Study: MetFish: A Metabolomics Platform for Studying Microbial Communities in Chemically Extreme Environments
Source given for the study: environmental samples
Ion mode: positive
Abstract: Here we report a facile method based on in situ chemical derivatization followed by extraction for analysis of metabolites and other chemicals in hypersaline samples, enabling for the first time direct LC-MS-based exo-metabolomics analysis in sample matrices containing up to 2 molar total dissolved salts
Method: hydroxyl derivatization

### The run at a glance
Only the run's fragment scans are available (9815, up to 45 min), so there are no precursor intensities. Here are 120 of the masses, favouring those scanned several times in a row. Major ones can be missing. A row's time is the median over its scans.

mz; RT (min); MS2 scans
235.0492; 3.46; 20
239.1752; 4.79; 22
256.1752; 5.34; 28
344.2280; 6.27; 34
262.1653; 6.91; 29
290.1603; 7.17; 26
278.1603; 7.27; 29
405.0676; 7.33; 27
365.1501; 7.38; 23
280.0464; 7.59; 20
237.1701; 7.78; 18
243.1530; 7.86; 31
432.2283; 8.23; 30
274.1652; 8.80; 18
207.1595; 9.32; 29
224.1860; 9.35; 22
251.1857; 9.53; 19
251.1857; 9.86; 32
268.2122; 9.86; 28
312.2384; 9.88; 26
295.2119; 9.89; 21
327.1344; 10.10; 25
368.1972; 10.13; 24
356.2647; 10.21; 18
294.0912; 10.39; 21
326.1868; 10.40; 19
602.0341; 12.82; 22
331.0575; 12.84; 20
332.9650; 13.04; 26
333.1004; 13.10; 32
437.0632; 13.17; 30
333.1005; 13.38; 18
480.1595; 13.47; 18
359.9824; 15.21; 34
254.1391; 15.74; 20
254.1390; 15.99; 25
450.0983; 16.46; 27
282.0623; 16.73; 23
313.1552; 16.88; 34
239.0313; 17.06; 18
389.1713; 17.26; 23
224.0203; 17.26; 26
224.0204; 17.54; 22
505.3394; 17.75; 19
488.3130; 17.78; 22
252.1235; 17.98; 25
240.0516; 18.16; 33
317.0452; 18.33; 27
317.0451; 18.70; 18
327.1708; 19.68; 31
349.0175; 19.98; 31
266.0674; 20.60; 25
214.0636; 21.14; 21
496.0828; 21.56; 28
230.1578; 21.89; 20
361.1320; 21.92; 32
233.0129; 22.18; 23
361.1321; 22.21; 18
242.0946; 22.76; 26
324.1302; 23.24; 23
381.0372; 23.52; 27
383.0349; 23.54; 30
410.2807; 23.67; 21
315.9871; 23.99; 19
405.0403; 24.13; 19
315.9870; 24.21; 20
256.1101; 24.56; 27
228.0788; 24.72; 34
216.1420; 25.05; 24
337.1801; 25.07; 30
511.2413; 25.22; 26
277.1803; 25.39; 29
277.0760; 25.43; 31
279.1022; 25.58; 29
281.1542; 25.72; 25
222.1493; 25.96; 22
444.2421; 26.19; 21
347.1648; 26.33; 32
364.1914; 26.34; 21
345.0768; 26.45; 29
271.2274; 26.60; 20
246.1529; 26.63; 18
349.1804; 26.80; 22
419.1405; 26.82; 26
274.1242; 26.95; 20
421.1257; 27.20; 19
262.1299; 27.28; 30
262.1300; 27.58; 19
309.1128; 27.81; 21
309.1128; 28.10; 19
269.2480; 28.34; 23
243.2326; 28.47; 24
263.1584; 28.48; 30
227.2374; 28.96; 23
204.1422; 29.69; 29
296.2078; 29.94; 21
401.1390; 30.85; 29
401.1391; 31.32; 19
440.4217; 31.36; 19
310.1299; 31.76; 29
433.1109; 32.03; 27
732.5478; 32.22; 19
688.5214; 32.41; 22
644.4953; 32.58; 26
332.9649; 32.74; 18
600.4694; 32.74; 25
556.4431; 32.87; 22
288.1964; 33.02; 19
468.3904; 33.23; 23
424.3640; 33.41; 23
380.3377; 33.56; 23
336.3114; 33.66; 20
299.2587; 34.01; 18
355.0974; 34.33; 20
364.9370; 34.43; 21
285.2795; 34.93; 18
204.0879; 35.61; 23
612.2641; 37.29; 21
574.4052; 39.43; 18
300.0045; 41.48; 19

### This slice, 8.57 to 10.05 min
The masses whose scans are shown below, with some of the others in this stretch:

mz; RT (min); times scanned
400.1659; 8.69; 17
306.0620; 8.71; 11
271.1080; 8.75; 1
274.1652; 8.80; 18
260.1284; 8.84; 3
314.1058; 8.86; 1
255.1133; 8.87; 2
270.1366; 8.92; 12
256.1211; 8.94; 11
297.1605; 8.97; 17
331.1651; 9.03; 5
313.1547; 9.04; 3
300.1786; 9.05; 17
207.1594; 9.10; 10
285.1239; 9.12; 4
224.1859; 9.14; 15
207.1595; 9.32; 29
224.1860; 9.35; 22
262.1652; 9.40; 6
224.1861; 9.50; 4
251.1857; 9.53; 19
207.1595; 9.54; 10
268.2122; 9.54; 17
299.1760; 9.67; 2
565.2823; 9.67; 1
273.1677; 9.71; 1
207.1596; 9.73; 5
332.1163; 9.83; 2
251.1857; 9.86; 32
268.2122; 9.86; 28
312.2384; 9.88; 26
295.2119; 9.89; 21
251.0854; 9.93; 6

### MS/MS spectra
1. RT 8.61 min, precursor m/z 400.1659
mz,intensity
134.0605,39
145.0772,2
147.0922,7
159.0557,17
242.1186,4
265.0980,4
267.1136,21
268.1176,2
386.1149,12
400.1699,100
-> Likely formula C24H21N3O3 ([M+H]+, ion C24H22N3O3+).
Assigned peaks: 134.0605 = C8H8NO+ | 145.0772 = C9H9N2+ | 147.0922 = C9H11N2+ | 159.0557 = C9H7N2O+ | 242.1186 = C15H16NO2+ (loss of C9H6N2O) | 265.0980 = C16H13N2O2+ (loss of C8H9NO) | 267.1136 = C16H15N2O2+ (loss of C8H7NO) | 400.1699 = precursor

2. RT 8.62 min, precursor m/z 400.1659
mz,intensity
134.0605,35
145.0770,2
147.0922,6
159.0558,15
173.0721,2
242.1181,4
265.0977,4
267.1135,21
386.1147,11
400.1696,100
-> Likely formula C24H21N3O3 ([M+H]+, ion C24H22N3O3+).
Assigned peaks: 134.0605 = C8H8NO+ | 145.0770 = C9H9N2+ | 147.0922 = C9H11N2+ | 159.0558 = C9H7N2O+ | 173.0721 = C10H9N2O+ | 267.1135 = C16H15N2O2+ (loss of C8H7NO) | 400.1696 = precursor

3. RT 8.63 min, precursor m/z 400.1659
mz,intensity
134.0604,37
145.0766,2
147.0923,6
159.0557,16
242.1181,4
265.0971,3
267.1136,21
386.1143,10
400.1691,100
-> Likely formula C24H21N3O3 ([M+H]+, ion C24H22N3O3+).
Assigned peaks: 134.0604 = C8H8NO+ | 145.0766 = C9H9N2+ | 147.0923 = C9H11N2+ | 159.0557 = C9H7N2O+ | 242.1181 = C15H16NO2+ (loss of C9H6N2O) | 267.1136 = C16H15N2O2+ (loss of C8H7NO) | 400.1691 = precursor

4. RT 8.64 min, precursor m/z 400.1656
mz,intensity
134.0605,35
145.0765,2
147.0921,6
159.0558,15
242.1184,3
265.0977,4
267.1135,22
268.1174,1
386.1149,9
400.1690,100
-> Likely formula C24H21N3O3 ([M+H]+, ion C24H22N3O3+).
Assigned peaks: 134.0605 = C8H8NO+ | 145.0765 = C9H9N2+ | 147.0921 = C9H11N2+ | 159.0558 = C9H7N2O+ | 242.1184 = C15H16NO2+ (loss of C9H6N2O) | 267.1135 = C16H15N2O2+ (loss of C8H7NO) | 400.1690 = precursor

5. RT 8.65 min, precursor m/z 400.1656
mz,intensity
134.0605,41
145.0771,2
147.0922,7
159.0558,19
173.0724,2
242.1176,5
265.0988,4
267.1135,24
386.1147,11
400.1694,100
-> Likely formula C24H21N3O3 ([M+H]+, ion C24H22N3O3+).
Assigned peaks: 134.0605 = C8H8NO+ | 145.0771 = C9H9N2+ | 147.0922 = C9H11N2+ | 159.0558 = C9H7N2O+ | 173.0724 = C10H9N2O+ | 265.0988 = C16H13N2O2+ (loss of C8H9NO) | 267.1135 = C16H15N2O2+ (loss of C8H7NO) | 400.1694 = precursor

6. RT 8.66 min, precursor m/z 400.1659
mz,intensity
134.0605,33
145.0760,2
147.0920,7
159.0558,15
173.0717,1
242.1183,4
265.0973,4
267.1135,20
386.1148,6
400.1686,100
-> Likely formula C24H21N3O3 ([M+H]+, ion C24H22N3O3+).
Assigned peaks: 134.0605 = C8H8NO+ | 145.0760 = C9H9N2+ | 147.0920 = C9H11N2+ | 159.0558 = C9H7N2O+ | 173.0717 = C10H9N2O+ | 242.1183 = C15H16NO2+ (loss of C9H6N2O) | 267.1135 = C16H15N2O2+ (loss of C8H7NO) | 400.1686 = precursor

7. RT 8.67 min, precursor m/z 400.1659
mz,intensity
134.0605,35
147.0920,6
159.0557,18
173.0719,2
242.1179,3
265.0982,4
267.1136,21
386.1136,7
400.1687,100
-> Likely formula C24H21N3O3 ([M+H]+, ion C24H22N3O3+).
Assigned peaks: 134.0605 = C8H8NO+ | 147.0920 = C9H11N2+ | 159.0557 = C9H7N2O+ | 173.0719 = C10H9N2O+ | 265.0982 = C16H13N2O2+ (loss of C8H9NO) | 267.1136 = C16H15N2O2+ (loss of C8H7NO) | 400.1687 = precursor

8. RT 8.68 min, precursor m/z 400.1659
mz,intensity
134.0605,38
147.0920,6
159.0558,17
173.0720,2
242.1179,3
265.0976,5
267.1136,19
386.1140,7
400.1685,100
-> Likely formula C24H21N3O3 ([M+H]+, ion C24H22N3O3+).
Assigned peaks: 134.0605 = C8H8NO+ | 147.0920 = C9H11N2+ | 159.0558 = C9H7N2O+ | 173.0720 = C10H9N2O+ | 267.1136 = C16H15N2O2+ (loss of C8H7NO) | 400.1685 = precursor

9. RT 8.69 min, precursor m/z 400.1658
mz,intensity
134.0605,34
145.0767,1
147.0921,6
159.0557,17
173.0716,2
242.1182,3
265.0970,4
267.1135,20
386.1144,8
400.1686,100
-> Likely formula C24H21N3O3 ([M+H]+, ion C24H22N3O3+).
Assigned peaks: 134.0605 = C8H8NO+ | 145.0767 = C9H9N2+ | 147.0921 = C9H11N2+ | 159.0557 = C9H7N2O+ | 173.0716 = C10H9N2O+ | 242.1182 = C15H16NO2+ (loss of C9H6N2O) | 267.1135 = C16H15N2O2+ (loss of C8H7NO) | 400.1686 = precursor

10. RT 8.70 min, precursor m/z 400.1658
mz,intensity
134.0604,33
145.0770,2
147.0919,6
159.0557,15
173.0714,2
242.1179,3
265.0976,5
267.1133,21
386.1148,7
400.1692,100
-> Likely formula C24H21N3O3 ([M+H]+, ion C24H22N3O3+).
Assigned peaks: 134.0604 = C8H8NO+ | 145.0770 = C9H9N2+ | 147.0919 = C9H11N2+ | 159.0557 = C9H7N2O+ | 173.0714 = C10H9N2O+ | 400.1692 = precursor

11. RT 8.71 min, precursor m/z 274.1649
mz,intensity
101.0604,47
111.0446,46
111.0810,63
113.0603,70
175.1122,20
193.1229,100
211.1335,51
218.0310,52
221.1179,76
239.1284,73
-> Likely formula C13H20O5 ([M+NH4]+, ion C13H24NO5+).
Structure candidates for C13H20O5 [M+NH4]+, most likely first: CC1CC(C)(C2OC(=O)C(C)C(O)C2C)OC1=O, p=0.37 | CC(=O)C1(C)CC2(O)CC(C)(C(C)=O)OC2(C)O1, p=0.08 | none of these, p=0.55
Assigned peaks: 101.0604 = C5H9O2+ (loss of C8H15NO3) | 111.0446 = C6H7O2+ (loss of C7H17NO3) | 111.0810 = C7H11O+ (loss of C6H13NO4) | 113.0603 = C6H9O2+ (loss of C7H15NO3) | 175.1122 = C12H15O+ | 193.1229 = C12H17O2+ | 211.1335 = C12H19O3+ (loss of CH5NO2) | 221.1179 = C13H17O3+ (loss of 2 H2O + NH3) | 239.1284 = C13H19O4+ (loss of H2O + NH3)

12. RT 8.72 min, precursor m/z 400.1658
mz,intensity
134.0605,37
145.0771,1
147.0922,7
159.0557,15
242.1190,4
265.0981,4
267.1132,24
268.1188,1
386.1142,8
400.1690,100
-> Likely formula C24H21N3O3 ([M+H]+, ion C24H22N3O3+).
Assigned peaks: 134.0605 = C8H8NO+ | 147.0922 = C9H11N2+ | 159.0557 = C9H7N2O+ | 242.1190 = C15H16NO2+ (loss of C9H6N2O) | 265.0981 = C16H13N2O2+ (loss of C8H9NO) | 400.1690 = precursor

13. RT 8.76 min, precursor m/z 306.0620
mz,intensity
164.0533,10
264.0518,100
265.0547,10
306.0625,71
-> Neutral losses: C2H2O to 264.0518. Ranked ion formulas (unconfirmed): C14H12NO7+, score 0.62; C15H16NO2S2+, score 0.10.

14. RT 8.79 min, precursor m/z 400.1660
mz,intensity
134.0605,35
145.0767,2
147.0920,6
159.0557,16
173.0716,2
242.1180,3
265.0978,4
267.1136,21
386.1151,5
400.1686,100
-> Likely formula C24H21N3O3 ([M+H]+, ion C24H22N3O3+).
Assigned peaks: 134.0605 = C8H8NO+ | 145.0767 = C9H9N2+ | 147.0920 = C9H11N2+ | 159.0557 = C9H7N2O+ | 173.0716 = C10H9N2O+ | 265.0978 = C16H13N2O2+ (loss of C8H9NO) | 267.1136 = C16H15N2O2+ (loss of C8H7NO) | 400.1686 = precursor

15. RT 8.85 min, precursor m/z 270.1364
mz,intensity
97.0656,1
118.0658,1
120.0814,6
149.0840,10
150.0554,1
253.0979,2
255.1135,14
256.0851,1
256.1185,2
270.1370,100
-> Small ions: 120.0814 C8H10N+, 118.0658 C8H8N+, 97.0656 C6H9O+. Often a marker: 120.0814 (phenylalanine immonium); isomers are possible.

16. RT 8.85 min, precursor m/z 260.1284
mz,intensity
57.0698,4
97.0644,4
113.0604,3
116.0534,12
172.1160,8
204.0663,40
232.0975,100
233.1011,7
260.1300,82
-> Likely formula C15H17NO3 ([M+H]+, ion C15H18NO3+).
Assigned peaks: 204.0663 = C11H10NO3+ (loss of C4H8) | 232.0975 = C13H14NO3+ (loss of C2H4) | 260.1300 = precursor

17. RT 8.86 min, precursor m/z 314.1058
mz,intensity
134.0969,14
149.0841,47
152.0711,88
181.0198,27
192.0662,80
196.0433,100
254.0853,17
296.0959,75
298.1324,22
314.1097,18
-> Neutral losses: H2O to 296.0959, C2H4O2 to 254.0853. Ranked ion formulas (unconfirmed): C14H20NO5S+, score 0.88. Top candidate: [M+H]+ of C14H19NO5S. If C14H20NO5S+: assigned product ions: 296.0959 C14H18NO4S+, 254.0853 C12H16NO3S+, 196.0433 C9H10NO2S+, 192.0662 C10H10NO3+, 152.0711 C8H10NO2+, 134.0969 C9H12N+.

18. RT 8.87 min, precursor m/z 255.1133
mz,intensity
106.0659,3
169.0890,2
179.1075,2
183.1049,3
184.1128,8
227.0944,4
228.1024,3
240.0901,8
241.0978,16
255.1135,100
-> Composition C15H15N2O2+; not identified further.
Assigned peaks: 106.0659 = C7H8N+ (loss of C8H7NO2) | 169.0890 = C12H11N+• | 183.1049 = C13H13N+• | 184.1128 = C13H14N+ (loss of C2HNO2) | 240.0901 = C14H12N2O2+• | 241.0978 = C14H13N2O2+ (loss of CH2) | 255.1135 = precursor

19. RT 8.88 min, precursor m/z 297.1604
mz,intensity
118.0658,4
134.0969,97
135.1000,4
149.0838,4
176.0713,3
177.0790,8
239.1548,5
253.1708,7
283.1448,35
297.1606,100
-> Composition C18H21N2O2+; not identified further.
Assigned peaks: 134.0969 = C9H12N+ (loss of C9H9NO2) | 253.1708 = C17H21N2+ (loss of CO2) | 283.1448 = C17H19N2O2+ (loss of CH2) | 297.1606 = precursor

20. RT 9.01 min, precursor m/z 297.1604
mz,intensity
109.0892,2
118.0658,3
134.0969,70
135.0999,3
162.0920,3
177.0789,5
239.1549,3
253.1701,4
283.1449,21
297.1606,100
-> Composition C18H21N2O2+; not identified further.
Assigned peaks: 118.0658 = C8H8N+ (loss of C10H13NO2) | 134.0969 = C9H12N+ (loss of C9H9NO2) | 162.0920 = C10H12NO+ (loss of C8H9NO) | 239.1549 = C16H19N2+ (loss of C2H2O2) | 283.1449 = C17H19N2O2+ (loss of CH2) | 297.1606 = precursor

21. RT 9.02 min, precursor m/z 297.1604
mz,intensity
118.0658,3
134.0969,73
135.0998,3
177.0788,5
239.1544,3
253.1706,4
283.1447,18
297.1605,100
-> Composition C18H21N2O2+; not identified further.
Assigned peaks: 118.0658 = C8H8N+ (loss of C10H13NO2) | 134.0969 = C9H12N+ (loss of C9H9NO2) | 253.1706 = C17H21N2+ (loss of CO2) | 297.1605 = precursor

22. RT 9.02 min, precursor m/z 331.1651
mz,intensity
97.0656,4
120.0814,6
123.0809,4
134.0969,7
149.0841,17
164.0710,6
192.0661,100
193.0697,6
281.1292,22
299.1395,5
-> Ranked ion formulas (unconfirmed): C18H23N2O4+, score 0.80. Top candidate: [M+H]+ of C18H22N2O4. If C18H23N2O4+: assigned product ions: 281.1292 C17H17N2O2+, 192.0661 C10H10NO3+, 164.0710 C9H10NO2+, 134.0969 C9H12N+, 123.0809 C8H11O+, 120.0814 C8H10N+.

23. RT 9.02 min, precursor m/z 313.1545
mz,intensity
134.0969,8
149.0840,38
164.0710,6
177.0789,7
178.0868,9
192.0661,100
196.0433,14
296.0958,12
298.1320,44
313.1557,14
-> Ranked ion formulas (unconfirmed): C18H21N2O3+, score 0.79. Top candidate: [M+H]+ of C18H20N2O3. If C18H21N2O3+: assigned ions: 192.0661 C10H10NO3+, 178.0868 C10H12NO2+, 164.0710 C9H10NO2+, 134.0969 C9H12N+.

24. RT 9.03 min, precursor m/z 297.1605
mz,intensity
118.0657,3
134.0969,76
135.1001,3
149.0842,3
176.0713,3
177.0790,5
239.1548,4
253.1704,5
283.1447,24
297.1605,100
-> Composition C18H21N2O2+; not identified further.
Assigned peaks: 118.0657 = C8H8N+ (loss of C10H13NO2) | 134.0969 = C9H12N+ (loss of C9H9NO2) | 297.1605 = precursor

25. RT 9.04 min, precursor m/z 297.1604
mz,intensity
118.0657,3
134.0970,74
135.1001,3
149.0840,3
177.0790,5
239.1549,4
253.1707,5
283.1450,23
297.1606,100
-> Composition C18H21N2O2+; not identified further.
Assigned peaks: 118.0657 = C8H8N+ (loss of C10H13NO2) | 134.0970 = C9H12N+ (loss of C9H9NO2) | 239.1549 = C16H19N2+ (loss of C2H2O2) | 253.1707 = C17H21N2+ (loss of CO2) | 283.1450 = C17H19N2O2+ (loss of CH2) | 297.1606 = precursor

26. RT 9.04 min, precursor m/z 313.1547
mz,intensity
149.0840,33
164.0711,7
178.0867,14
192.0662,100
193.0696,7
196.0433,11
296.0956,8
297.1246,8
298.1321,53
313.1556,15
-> Formula only (level 4): C18H20N2O3, [M+H]+.
Assigned peaks: 149.0840 = C9H11NO+• | 164.0711 = C9H10NO2+ (loss of C9H11NO) | 178.0867 = C10H12NO2+ (loss of C8H9NO) | 192.0662 = C10H10NO3+ (loss of C8H11N) | 297.1246 = C17H17N2O3+ (loss of CH4) | 298.1321 = C17H18N2O3+• | 313.1556 = precursor

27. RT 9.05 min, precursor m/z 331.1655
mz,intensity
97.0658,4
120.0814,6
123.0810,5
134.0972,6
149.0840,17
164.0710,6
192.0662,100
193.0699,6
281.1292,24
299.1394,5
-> Formula only (level 4): C18H22N2O4, [M+H]+.
Assigned peaks: 97.0658 = C6H9O+ | 120.0814 = C8H10N+ | 123.0810 = C8H11O+ | 134.0972 = C9H12N+ (loss of C9H11NO4) | 149.0840 = C9H11NO+• | 164.0710 = C9H10NO2+ (loss of C9H13NO2) | 192.0662 = C10H10NO3+ (loss of C8H13NO) | 281.1292 = C17H17N2O2+

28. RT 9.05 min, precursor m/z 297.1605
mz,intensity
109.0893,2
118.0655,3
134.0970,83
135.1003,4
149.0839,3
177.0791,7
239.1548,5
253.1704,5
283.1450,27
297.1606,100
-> Composition C18H21N2O2+; not identified further.
Assigned peaks: 134.0970 = C9H12N+ (loss of C9H9NO2) | 283.1450 = C17H19N2O2+ (loss of CH2) | 297.1606 = precursor

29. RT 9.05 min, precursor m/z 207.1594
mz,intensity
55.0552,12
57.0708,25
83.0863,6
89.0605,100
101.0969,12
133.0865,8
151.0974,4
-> Composition C10H23O4+; not identified further. Class: Organooxygen compounds.
Assigned peaks: 55.0552 = C4H7+ | 57.0708 = C4H9+ (loss of C6H14O4) | 83.0863 = C6H11+ | 89.0605 = C4H9O2+ (loss of C6H14O2) | 101.0969 = C6H13O+ (loss of C4H10O3) | 133.0865 = C6H13O3+ (loss of C4H10O)

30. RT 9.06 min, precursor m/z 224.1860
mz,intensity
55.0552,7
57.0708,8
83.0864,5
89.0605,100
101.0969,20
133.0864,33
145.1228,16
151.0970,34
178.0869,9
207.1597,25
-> [M+NH4]+ of C10H22O4: Triethylene glycol monobutyl ether, CCCCOCCOCCOCCO. Class: Organooxygen compounds.
Structure candidates for C10H22O4 [M+NH4]+, most likely first: Triethylene glycol monobutyl ether, CCCCOCCOCCOCCO, p=0.98 | none of these, p=0.02
Assigned peaks: 55.0552 = C4H7+ | 57.0708 = C4H9+ | 83.0864 = C6H11+ | 89.0605 = C4H9O2+ | 101.0969 = C6H13O+ | 145.1228 = C8H17O2+ | 151.0970 = C6H15O4+ (loss of C4H11N) | 207.1597 = C10H23O4+ (loss of NH3)

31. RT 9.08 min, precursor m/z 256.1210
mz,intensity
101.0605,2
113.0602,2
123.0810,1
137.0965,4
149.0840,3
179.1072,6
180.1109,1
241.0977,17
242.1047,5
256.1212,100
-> Small ions: 123.0810 C8H11O+.

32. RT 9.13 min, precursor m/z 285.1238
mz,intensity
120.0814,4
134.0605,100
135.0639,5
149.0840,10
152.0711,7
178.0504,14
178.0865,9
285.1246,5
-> Likely formula C16H16N2O3 ([M+H]+, ion C16H17N2O3+).
Structure candidates for C16H16N2O3 [M+H]+, most likely first: [2-(methylamino)benzoyl] 2-(methylamino)benzoate, CNc1ccccc1C(=O)OC(=O)c1ccccc1NC, p=0.10 | none of these, p=0.90
Assigned peaks: 134.0605 = C8H8NO+ (loss of C8H9NO2) | 149.0840 = C9H11NO+• | 152.0711 = C8H10NO2+ (loss of C8H7NO) | 178.0504 = C9H8NO3+ (loss of C7H9N) | 178.0865 = C10H12NO2+ (loss of C6H5NO) | 285.1246 = precursor

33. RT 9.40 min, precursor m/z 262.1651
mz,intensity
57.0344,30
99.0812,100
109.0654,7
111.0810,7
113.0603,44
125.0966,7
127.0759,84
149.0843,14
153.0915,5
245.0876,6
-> Likely formula C12H20O5 ([M+NH4]+, ion C12H24NO5+).
Assigned peaks: 57.0344 = C3H5O+ | 99.0812 = C6H11O+ (loss of C6H13NO4) | 109.0654 = C7H9O+ | 111.0810 = C7H11O+ (loss of C5H13NO4) | 113.0603 = C6H9O2+ (loss of C6H15NO3) | 125.0966 = C8H13O+ (loss of C4H11NO4) | 127.0759 = C7H11O2+ (loss of C5H13NO3) | 153.0915 = C9H13O2+

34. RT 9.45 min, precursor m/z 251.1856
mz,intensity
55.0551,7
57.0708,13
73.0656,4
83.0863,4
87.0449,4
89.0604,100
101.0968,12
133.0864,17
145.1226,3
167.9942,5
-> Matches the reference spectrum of Tetraethyleneglycol monobutyl ether. Formula C12H26O5, ion [M+H]+, structure CCCCOCCOCCOCCOCCO.
Assigned peaks: 55.0551 = C4H7+ | 57.0708 = C4H9+ (loss of C8H18O5) | 73.0656 = C4H9O+ (loss of C8H18O4) | 83.0863 = C6H11+ | 87.0449 = C4H7O2+ | 89.0604 = C4H9O2+ (loss of C8H18O3) | 101.0968 = C6H13O+ (loss of C6H14O4) | 133.0864 = C6H13O3+ (loss of C6H14O2) | 145.1226 = C8H17O2+ (loss of C4H10O3)

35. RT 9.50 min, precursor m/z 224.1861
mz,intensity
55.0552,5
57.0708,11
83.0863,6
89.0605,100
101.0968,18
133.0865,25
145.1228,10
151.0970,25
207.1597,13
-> [M+NH4]+ of C10H22O4: Triethylene glycol monobutyl ether, CCCCOCCOCCOCCO. Class: Organooxygen compounds.
Structure candidates for C10H22O4 [M+NH4]+, most likely first: Triethylene glycol monobutyl ether, CCCCOCCOCCOCCO, p=0.98 | none of these, p=0.02
Assigned peaks: 55.0552 = C4H7+ | 57.0708 = C4H9+ | 83.0863 = C6H11+ | 89.0605 = C4H9O2+ | 101.0968 = C6H13O+ | 145.1228 = C8H17O2+ | 151.0970 = C6H15O4+ (loss of C4H11N) | 207.1597 = C10H23O4+ (loss of NH3)

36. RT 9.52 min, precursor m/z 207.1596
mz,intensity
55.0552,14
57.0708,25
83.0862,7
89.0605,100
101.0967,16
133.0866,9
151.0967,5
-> Comes out with scan 35, and together they fit one molecule, C10H22O4, as [M+NH4]+ there and [M+H]+ here. [M+H]+ of C10H22O4: Triethylene glycol monobutyl ether, CCCCOCCOCCOCCO. Class: Organooxygen compounds.
Structure candidates for C10H22O4 [M+H]+, most likely first: Triethylene glycol monobutyl ether, CCCCOCCOCCOCCO, p=0.92 | none of these, p=0.08
Assigned peaks: 55.0552 = C4H7+ | 57.0708 = C4H9+ (loss of C6H14O4) | 83.0862 = C6H11+ | 89.0605 = C4H9O2+ (loss of C6H14O2) | 101.0967 = C6H13O+ (loss of C4H10O3) | 133.0866 = C6H13O3+ (loss of C4H10O) | 151.0967 = C6H15O4+ (loss of C4H8)

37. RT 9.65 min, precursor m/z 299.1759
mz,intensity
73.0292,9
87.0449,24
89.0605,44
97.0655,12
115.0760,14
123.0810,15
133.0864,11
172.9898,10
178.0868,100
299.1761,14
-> Best ion formula, uncertain: C18H23N2O2+.
Assigned peaks: 73.0292 = C3H5O2+ | 87.0449 = C4H7O2+ | 97.0655 = C6H9O+ | 115.0760 = C6H11O2+ (loss of C12H12N2) | 123.0810 = C8H11O+ (loss of C10H12N2O) | 178.0868 = C10H12NO2+ (loss of C8H11N) | 299.1761 = precursor

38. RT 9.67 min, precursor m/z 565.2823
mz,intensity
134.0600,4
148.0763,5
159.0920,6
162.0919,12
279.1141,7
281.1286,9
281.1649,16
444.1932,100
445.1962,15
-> Likely formula C34H36N4O4 ([M+H]+, ion C34H37N4O4+). Class: Benzene and substituted derivatives.
Assigned peaks: 134.0600 = C8H8NO+ | 148.0763 = C9H10NO+ | 159.0920 = C10H11N2+ | 162.0919 = C10H12NO+ | 279.1141 = C17H15N2O2+ | 281.1649 = C15H23NO4+• | 444.1932 = C26H26N3O4+ (loss of C8H11N)

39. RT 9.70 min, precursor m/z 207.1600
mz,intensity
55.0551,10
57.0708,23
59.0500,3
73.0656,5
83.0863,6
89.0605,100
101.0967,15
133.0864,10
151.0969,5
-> [M+H]+ of C10H22O4: Triethylene glycol monobutyl ether, CCCCOCCOCCOCCO. Class: Organooxygen compounds.
Structure candidates for C10H22O4 [M+H]+, most likely first: Triethylene glycol monobutyl ether, CCCCOCCOCCOCCO, p=0.91 | none of these, p=0.09
Assigned peaks: 55.0551 = C4H7+ | 57.0708 = C4H9+ (loss of C6H14O4) | 73.0656 = C4H9O+ (loss of C6H14O3) | 83.0863 = C6H11+ | 89.0605 = C4H9O2+ (loss of C6H14O2) | 101.0967 = C6H13O+ (loss of C4H10O3) | 133.0864 = C6H13O3+ (loss of C4H10O) | 151.0969 = C6H15O4+ (loss of C4H8)

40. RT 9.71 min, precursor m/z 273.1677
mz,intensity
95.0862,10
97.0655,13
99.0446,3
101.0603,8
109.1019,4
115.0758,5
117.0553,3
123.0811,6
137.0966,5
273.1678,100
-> Composition C12H26NaO5+; not identified further. This ion alone may not settle the call.
Assigned peaks: 95.0862 = C7H11+ | 97.0655 = C6H9O+ | 99.0446 = C5H7O2+ | 101.0603 = C5H9O2+ | 109.1019 = C8H13+ | 115.0758 = C6H11O2+ | 117.0553 = C5H9O3+ | 123.0811 = C8H11O+ | 137.0966 = C9H13O+ | 273.1678 = precursor

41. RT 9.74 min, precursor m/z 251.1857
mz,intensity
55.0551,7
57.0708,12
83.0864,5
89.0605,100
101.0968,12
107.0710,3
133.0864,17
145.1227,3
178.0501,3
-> Neutral formula C12H26O5 ([M+H]+); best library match Tetraethyleneglycol monobutyl ether, SMILES CCCCOCCOCCOCCOCCO.
Assigned peaks: 55.0551 = C4H7+ | 57.0708 = C4H9+ (loss of C8H18O5) | 83.0864 = C6H11+ | 89.0605 = C4H9O2+ (loss of C8H18O3) | 101.0968 = C6H13O+ (loss of C6H14O4) | 107.0710 = C4H11O3+ (loss of C8H16O2) | 133.0864 = C6H13O3+ (loss of C6H14O2) | 145.1227 = C8H17O2+ (loss of C4H10O3)

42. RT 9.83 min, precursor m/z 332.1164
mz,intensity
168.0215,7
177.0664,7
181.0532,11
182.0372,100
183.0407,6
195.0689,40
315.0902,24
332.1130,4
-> Neutral losses: NH3 to 315.0902. Ranked ion formulas (unconfirmed): C17H19ClN3O2+, score 0.75. Top candidate: [M+H]+ of C17H18ClN3O2. If C17H19ClN3O2+: assigned ions: 315.0902 C17H16ClN2O2+, 195.0689 C10H12ClN2+, 182.0372 C9H9ClNO+, 181.0532 C9H10ClN2+, 177.0664 C9H9N2O2+, 168.0215 C8H7ClNO+.

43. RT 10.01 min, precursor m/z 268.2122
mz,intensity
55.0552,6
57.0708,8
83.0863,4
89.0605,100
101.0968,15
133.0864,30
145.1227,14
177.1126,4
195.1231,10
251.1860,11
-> This mass peaks at the same time as that of scan 41, and together they fit one molecule, C12H26O5, as [M+H]+ there and [M+NH4]+ here. [M+NH4]+ of C12H26O5: Tetraethyleneglycol monobutyl ether, CCCCOCCOCCOCCOCCO. Class: Organooxygen compounds.
Structure candidates for C12H26O5 [M+NH4]+, most likely first: Tetraethyleneglycol monobutyl ether, CCCCOCCOCCOCCOCCO, p=0.90 | none of these, p=0.10
Assigned peaks: 55.0552 = C4H7+ | 57.0708 = C4H9+ | 83.0863 = C6H11+ | 89.0605 = C4H9O2+ | 101.0968 = C6H13O+ | 133.0864 = C6H13O3+ | 145.1227 = C8H17O2+ | 195.1231 = C8H19O5+ (loss of C4H11N) | 251.1860 = C12H27O5+ (loss of NH3)

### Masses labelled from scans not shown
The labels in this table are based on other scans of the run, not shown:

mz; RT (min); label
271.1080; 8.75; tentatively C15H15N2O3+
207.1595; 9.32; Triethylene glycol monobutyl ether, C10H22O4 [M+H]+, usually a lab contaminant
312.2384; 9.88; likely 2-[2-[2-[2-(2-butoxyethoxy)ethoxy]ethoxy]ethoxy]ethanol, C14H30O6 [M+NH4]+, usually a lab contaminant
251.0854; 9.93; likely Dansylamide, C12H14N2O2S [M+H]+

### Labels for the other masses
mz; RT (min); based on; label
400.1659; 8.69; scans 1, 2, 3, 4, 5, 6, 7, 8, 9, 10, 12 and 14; probably C24H21N3O3 [M+H]+
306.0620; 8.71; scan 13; unknown
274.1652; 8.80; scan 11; probably C13H20O5 [M+NH4]+
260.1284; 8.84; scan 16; probably C15H17NO3 [M+H]+
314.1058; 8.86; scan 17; unknown
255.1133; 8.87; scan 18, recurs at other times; C15H15N2O2+ (perhaps background, or a peak's tail)
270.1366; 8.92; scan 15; unknown
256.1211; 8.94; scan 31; unknown
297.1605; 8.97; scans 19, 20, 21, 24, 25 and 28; C18H21N2O2+
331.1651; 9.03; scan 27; probably C18H22N2O4 [M+H]+
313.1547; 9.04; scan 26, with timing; probably [M+H-H2O]+ of the molecule that gives 331.1651 (C18H22N2O4)
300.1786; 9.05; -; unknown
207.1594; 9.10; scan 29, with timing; probably [M+H]+ of the molecule that gives 224.1859 (Triethylene glycol monobutyl ether), usually a lab contaminant
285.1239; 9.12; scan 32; probably C16H16N2O3 [M+H]+
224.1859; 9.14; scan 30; Triethylene glycol monobutyl ether, C10H22O4 [M+NH4]+, usually a lab contaminant
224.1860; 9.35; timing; probably [M+NH4]+ of the molecule that gives 207.1595 (Triethylene glycol monobutyl ether), usually a lab contaminant
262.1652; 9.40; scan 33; probably C12H20O5 [M+NH4]+
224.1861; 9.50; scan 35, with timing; probably [M+NH4]+ of the molecule that gives 207.1595 (Triethylene glycol monobutyl ether), usually a lab contaminant
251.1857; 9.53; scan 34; putatively Tetraethyleneglycol monobutyl ether, C12H26O5 [M+H]+, usually a lab contaminant
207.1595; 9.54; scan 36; Triethylene glycol monobutyl ether, C10H22O4 [M+H]+, usually a lab contaminant
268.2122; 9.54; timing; probably [M+NH4]+ of the molecule that gives 251.1857 (putatively Tetraethyleneglycol monobutyl ether), usually a lab contaminant
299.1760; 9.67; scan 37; tentatively C18H23N2O2+
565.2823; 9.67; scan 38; probably C34H36N4O4 [M+H]+
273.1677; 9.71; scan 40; probably C12H26NaO5+
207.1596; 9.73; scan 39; Triethylene glycol monobutyl ether, C10H22O4 [M+H]+, usually a lab contaminant
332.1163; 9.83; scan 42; unknown
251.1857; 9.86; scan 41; putatively Tetraethyleneglycol monobutyl ether, C12H26O5 [M+H]+, usually a lab contaminant
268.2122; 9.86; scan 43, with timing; probably [M+NH4]+ of the molecule that gives 251.1857 (putatively Tetraethyleneglycol monobutyl ether), usually a lab contaminant
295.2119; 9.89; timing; probably [M+H]+ of the molecule that gives 312.2384 (C14H30O6), usually a lab contaminant

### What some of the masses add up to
- At 9.03 min, 2 masses probably come from one molecule, C18H22N2O4: 331.1651 [M+H]+ and 313.1547 [M+H-H2O]+.
- At 9.14 min, 2 masses probably come from one molecule, Triethylene glycol monobutyl ether (C10H22O4), usually a lab contaminant: 224.1859 [M+NH4]+ and 207.1594 [M+H]+.
- At 9.32 min, 2 masses probably come from one molecule, Triethylene glycol monobutyl ether (C10H22O4), usually a lab contaminant: 207.1595 [M+H]+ and 224.1860 [M+NH4]+.
- At 9.53 min, 2 masses probably come from one molecule, putatively Tetraethyleneglycol monobutyl ether (C12H26O5), usually a lab contaminant: 251.1857 [M+H]+ and 268.2122 [M+NH4]+.
- At 9.54 min, 2 masses probably come from one molecule, Triethylene glycol monobutyl ether (C10H22O4), usually a lab contaminant: 207.1595 [M+H]+ and 224.1861 [M+NH4]+.
- At 9.86 min, 2 masses probably come from one molecule, putatively Tetraethyleneglycol monobutyl ether (C12H26O5), usually a lab contaminant: 251.1857 [M+H]+ and 268.2122 [M+NH4]+.
- At 9.88 min, 2 masses probably come from one molecule, likely 2-[2-[2-[2-(2-butoxyethoxy)ethoxy]ethoxy]ethoxy]ethanol (C14H30O6), usually a lab contaminant: 312.2384 [M+NH4]+ and 295.2119 [M+H]+.